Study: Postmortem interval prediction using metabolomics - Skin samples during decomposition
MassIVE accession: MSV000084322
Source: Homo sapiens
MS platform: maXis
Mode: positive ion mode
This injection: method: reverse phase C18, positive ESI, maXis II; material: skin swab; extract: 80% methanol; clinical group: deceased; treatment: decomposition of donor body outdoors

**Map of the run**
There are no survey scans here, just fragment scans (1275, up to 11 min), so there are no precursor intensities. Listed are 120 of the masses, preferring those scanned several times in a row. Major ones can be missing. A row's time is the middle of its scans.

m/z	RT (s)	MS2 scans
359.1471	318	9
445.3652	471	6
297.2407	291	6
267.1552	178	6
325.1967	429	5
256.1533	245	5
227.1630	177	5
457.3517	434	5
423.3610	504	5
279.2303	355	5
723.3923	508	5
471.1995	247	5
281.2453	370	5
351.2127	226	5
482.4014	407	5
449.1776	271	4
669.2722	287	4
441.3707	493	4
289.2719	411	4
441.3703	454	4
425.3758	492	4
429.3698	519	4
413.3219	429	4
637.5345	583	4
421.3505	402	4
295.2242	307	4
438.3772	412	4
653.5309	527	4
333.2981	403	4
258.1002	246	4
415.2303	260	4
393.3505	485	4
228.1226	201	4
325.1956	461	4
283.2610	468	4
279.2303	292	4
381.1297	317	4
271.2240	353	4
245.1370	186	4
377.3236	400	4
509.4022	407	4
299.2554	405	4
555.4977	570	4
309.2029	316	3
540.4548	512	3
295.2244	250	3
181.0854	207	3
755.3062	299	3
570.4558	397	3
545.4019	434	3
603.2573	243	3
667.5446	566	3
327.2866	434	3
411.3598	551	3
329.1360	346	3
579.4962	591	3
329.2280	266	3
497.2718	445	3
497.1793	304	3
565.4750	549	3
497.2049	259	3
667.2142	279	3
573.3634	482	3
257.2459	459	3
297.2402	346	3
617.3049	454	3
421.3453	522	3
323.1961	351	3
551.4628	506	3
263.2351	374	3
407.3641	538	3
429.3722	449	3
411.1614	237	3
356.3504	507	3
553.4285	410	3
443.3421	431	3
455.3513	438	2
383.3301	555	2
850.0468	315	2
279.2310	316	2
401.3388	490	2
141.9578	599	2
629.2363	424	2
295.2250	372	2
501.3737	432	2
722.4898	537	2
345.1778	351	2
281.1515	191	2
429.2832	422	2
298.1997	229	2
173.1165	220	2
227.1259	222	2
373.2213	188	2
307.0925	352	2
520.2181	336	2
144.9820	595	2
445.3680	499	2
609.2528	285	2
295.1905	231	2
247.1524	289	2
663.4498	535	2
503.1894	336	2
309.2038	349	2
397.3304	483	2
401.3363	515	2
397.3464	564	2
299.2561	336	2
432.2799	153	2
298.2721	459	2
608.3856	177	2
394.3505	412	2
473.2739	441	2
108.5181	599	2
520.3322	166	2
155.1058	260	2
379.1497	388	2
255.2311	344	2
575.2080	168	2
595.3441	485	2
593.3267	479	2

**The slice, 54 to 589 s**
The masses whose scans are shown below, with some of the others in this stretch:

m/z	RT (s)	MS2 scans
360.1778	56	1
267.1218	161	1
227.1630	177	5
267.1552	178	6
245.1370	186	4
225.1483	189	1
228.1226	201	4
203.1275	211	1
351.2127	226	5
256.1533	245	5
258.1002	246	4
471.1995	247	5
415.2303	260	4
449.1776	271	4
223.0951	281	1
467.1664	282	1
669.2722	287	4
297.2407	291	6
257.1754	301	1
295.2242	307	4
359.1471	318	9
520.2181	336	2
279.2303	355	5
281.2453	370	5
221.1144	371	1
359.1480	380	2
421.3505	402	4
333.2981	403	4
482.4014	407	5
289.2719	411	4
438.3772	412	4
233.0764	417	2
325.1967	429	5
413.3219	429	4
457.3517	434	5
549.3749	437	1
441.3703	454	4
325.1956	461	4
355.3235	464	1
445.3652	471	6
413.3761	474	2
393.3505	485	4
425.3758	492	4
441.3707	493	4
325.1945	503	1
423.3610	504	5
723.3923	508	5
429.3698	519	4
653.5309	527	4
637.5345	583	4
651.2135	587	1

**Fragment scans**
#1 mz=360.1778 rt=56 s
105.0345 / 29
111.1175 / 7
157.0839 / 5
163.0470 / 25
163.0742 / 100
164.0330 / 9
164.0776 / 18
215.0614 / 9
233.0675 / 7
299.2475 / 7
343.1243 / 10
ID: Ion formula C20H26NO5+; adduct and structure open. Likely class: Benzene and substituted derivatives.
Peaks: m/z 164.0330 C8H6NO3+; m/z 163.0742 C10H11O2+; m/z 111.1175 C8H15+; m/z 105.0345 C7H5O+

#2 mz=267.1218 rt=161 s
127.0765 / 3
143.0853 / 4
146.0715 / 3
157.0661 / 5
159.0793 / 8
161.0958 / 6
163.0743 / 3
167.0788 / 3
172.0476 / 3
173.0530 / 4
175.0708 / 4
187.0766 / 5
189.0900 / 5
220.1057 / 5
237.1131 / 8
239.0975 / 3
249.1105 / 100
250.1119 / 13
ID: Ion C14H19O5+, likely [M+H]+ of C14H18O5; structure open.
Peaks: m/z 249.1105 C14H17O4+; m/z 237.1131 C13H17O4+; m/z 189.0900 C12H13O2+; m/z 187.0766 C12H11O2+; m/z 161.0958 C11H13O+; m/z 159.0793 C11H11O+; m/z 157.0661 C11H9O+

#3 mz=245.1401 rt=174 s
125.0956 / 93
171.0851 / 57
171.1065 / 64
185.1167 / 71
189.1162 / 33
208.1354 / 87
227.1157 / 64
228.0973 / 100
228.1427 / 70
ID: Best ion formula, uncertain: C12H21O5+. This scan alone may not settle the call.

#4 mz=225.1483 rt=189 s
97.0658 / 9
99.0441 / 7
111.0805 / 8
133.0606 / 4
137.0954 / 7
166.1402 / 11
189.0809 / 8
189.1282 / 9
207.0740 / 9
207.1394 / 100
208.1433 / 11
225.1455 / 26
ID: Ion C13H21O3+, likely [M+H]+ of C13H20O3; structure open.
Peaks: m/z 207.1394 C13H19O2+; m/z 189.1282 C13H17O+; m/z 137.0954 C9H13O+; m/z 111.0805 C7H11O+; m/z 99.0441 C5H7O2+; m/z 97.0658 C6H9O+

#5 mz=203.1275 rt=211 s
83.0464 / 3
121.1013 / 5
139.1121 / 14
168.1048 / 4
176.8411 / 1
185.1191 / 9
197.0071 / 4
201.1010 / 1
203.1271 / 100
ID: Ion C10H19O4+, likely [M+H]+ of C10H18O4; structure open.
Candidates for C10H18O4 [M+H]+, with the chance of each: 0.26 Sebacic acid, O=C(O)CCCCCCCCC(=O)O; 0.74 none of these
Peaks: m/z 203.1271 precursor; m/z 185.1191 C10H17O3+; m/z 139.1121 C9H15O+; m/z 121.1013 C9H13+

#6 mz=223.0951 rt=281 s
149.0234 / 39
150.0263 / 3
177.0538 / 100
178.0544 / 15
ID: Likely Diethyl phthalate, CCOC(=O)c1ccccc1C(=O)OCC (C12H14O4, [M+H]+). This scan alone may not settle the call.
Candidates for C12H14O4 [M+H]+, with the chance of each: 0.75 Diethyl phthalate, CCOC(=O)c1ccccc1C(=O)OCC; 0.06 3,3-diethoxy-2-benzofuran-1-one, CCOC1(OCC)OC(=O)c2ccccc21; 0.19 none of these
Peaks: m/z 177.0538 C10H9O3+; m/z 149.0234 C8H5O3+

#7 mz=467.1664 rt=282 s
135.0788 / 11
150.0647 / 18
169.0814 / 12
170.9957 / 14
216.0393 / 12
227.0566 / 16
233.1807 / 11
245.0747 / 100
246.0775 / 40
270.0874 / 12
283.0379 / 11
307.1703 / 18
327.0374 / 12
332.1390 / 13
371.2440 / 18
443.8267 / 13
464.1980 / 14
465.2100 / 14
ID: Elutes with scan 6, and together they fit one molecule, C12H14O4, as [M+H]+ there and [2M+Na]+ here. So this ion is probably C24H28NaO8+.

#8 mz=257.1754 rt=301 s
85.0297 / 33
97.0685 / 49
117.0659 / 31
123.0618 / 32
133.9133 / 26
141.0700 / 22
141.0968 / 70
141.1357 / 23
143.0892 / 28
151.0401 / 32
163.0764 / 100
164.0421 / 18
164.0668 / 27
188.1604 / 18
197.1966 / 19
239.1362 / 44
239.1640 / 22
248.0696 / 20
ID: Losses from the precursor: H2O to 239.1640. By mass alone: 85.0297 C4H5O2+.

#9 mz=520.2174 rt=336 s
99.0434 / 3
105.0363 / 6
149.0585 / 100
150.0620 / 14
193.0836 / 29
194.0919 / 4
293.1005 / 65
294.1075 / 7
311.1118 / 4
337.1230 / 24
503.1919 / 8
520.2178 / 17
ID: Ion C26H34NO10+, likely [M+NH4]+ of C26H30O10; structure open. Likely class: Benzene and substituted derivatives.
Candidates for C26H30O10 [M+NH4]+, with the chance of each: 0.23 O=C(CCC(=O)OCCOCCOC(=O)c1ccccc1)OCCOCCOC(=O)c1ccccc1 (in silico); 0.77 none of these
Peaks: m/z 520.2178 precursor; m/z 503.1919 C26H31O10+; m/z 311.1118 C15H19O7+; m/z 293.1005 C15H17O6+; m/z 149.0585 C9H9O2+

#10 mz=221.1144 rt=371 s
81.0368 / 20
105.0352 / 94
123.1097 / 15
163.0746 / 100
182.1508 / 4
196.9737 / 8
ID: Ion formula C13H17O3+; adduct and structure open.
Peaks: m/z 163.0746 C10H11O2+; m/z 105.0352 C7H5O+

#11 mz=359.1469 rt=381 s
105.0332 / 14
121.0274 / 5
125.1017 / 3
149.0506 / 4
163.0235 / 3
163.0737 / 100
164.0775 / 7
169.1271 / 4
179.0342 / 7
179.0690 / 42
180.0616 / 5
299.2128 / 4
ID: Ion C20H23O6+, likely [M+H]+ of C20H22O6; structure open. Likely class: Benzene and substituted derivatives.
Peaks: m/z 179.0690 C10H11O3+; m/z 179.0342 C9H7O4+; m/z 163.0737 C10H11O2+; m/z 121.0274 C7H5O2+; m/z 105.0332 C7H5O+

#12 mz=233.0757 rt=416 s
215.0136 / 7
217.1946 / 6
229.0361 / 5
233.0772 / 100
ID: Best ion formula, uncertain: C11H14NaO4+. This scan alone may not settle the call.

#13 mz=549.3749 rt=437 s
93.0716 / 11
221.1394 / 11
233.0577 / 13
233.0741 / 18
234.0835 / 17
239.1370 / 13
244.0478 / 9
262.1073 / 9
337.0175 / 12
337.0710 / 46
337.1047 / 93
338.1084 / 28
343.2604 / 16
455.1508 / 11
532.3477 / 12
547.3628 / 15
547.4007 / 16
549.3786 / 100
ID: Losses from the precursor: NH3 to 532.3477. By mass alone: 93.0716 C7H9+.

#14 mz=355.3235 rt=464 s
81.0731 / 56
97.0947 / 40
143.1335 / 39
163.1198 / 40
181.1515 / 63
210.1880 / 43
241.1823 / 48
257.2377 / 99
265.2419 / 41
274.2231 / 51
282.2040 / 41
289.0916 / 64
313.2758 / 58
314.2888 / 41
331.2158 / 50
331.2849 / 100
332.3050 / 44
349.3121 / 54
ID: Losses from the precursor: C3H6 to 313.2758.

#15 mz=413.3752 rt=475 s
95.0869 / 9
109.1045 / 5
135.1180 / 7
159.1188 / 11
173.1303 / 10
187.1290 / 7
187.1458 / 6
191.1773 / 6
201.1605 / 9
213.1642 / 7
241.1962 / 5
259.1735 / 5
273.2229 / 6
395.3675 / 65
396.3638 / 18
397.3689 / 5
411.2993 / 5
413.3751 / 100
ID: Ion formula C29H49O+; adduct and structure open. Likely class: Steroids and steroid derivatives.
Candidates, with the chance of each: 0.09 Ikshusterol, CCC(CCC(C)C1CCC2C3C(O)C=C4CC(O)CCC4(C)C3CCC12C)C(C)C as [M+H-H2O]+; 0.07 4,4-dimethyl-8,14-cholestadien-3beta-ol, CC(C)CCCC(C)C1CC=C2C3=C(CCC21C)C1(C)CCC(O)C(C)(C)C1CC3 as [M+H]+; 0.04 CC(C)CCCC(C)C1CCC2C3=CC=C4CCC(O)CCC4(C)C(CCC21C)C3 as [M+H]+; 0.80 none of these
Peaks: m/z 413.3751 precursor; m/z 395.3675 C29H47+; m/z 273.2229 C19H29O+; m/z 241.1962 C18H25+; m/z 213.1642 C16H21+; m/z 135.1180 C10H15+; m/z 95.0869 C7H11+

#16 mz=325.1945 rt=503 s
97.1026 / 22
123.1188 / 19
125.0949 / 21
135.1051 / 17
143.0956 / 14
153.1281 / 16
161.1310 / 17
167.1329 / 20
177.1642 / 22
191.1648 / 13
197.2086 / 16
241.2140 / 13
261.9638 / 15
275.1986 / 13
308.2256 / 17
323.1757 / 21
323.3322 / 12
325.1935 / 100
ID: By mass alone: 97.1026 C7H13+.

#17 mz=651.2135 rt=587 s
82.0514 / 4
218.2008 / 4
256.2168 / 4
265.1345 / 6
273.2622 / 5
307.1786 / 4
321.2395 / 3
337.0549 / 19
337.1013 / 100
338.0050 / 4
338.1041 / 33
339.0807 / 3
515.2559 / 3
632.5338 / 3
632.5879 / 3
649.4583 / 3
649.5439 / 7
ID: Best ion formula, uncertain: C36H36NaO10+. This scan alone may not settle the call.

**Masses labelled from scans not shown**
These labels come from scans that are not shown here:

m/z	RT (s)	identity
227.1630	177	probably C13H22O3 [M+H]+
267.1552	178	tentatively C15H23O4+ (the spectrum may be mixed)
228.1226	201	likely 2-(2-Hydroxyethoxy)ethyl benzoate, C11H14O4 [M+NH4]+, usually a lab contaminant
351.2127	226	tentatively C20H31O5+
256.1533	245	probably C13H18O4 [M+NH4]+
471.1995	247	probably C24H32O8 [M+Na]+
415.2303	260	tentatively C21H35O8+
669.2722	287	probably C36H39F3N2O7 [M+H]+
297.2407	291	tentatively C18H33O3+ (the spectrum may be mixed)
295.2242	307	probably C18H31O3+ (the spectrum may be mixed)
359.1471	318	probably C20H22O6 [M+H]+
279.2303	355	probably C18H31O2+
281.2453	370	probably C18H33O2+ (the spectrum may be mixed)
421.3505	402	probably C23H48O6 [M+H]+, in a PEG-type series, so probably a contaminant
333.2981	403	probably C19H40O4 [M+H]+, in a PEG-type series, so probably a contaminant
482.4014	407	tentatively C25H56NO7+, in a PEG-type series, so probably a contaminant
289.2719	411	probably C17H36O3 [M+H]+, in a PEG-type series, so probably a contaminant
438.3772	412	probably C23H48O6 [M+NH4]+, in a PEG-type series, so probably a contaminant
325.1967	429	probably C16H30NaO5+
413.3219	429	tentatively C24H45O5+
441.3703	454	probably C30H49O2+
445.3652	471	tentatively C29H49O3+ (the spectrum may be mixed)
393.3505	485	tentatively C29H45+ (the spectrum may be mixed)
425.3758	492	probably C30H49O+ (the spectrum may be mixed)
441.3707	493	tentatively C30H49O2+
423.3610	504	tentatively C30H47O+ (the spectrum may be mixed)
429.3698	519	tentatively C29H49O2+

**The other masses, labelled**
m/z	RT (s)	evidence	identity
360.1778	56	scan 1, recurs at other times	C20H26NO5+ (perhaps background, or a peak's tail)
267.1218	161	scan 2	probably C14H18O5 [M+H]+
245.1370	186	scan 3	tentatively C12H21O5+
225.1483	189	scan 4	probably C13H20O3 [M+H]+
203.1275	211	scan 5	probably C10H18O4 [M+H]+
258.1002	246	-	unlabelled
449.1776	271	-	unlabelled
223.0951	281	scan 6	likely Diethyl phthalate, C12H14O4 [M+H]+, usually a lab contaminant
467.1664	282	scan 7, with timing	probably [2M+Na]+ of the molecule that gives 223.0951 (likely Diethyl phthalate), usually a lab contaminant
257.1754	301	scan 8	unlabelled
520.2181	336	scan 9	probably C26H30O10 [M+NH4]+
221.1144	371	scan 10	C13H17O3+
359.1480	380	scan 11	probably C20H22O6 [M+H]+
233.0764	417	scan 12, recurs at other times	tentatively C11H14NaO4+ (perhaps background, or a peak's tail)
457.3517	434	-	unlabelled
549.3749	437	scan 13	unlabelled
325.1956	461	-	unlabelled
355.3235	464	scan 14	unlabelled
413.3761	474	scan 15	C29H49O+
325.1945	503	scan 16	unlabelled
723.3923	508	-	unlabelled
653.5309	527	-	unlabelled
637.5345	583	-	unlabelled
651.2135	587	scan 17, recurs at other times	tentatively C36H36NaO10+ (perhaps background, or a peak's tail)

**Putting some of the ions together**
- At 281 s, 2 masses probably come from one molecule, likely Diethyl phthalate (C12H14O4), usually a lab contaminant: 223.0951 [M+H]+ and 467.1664 [2M+Na]+.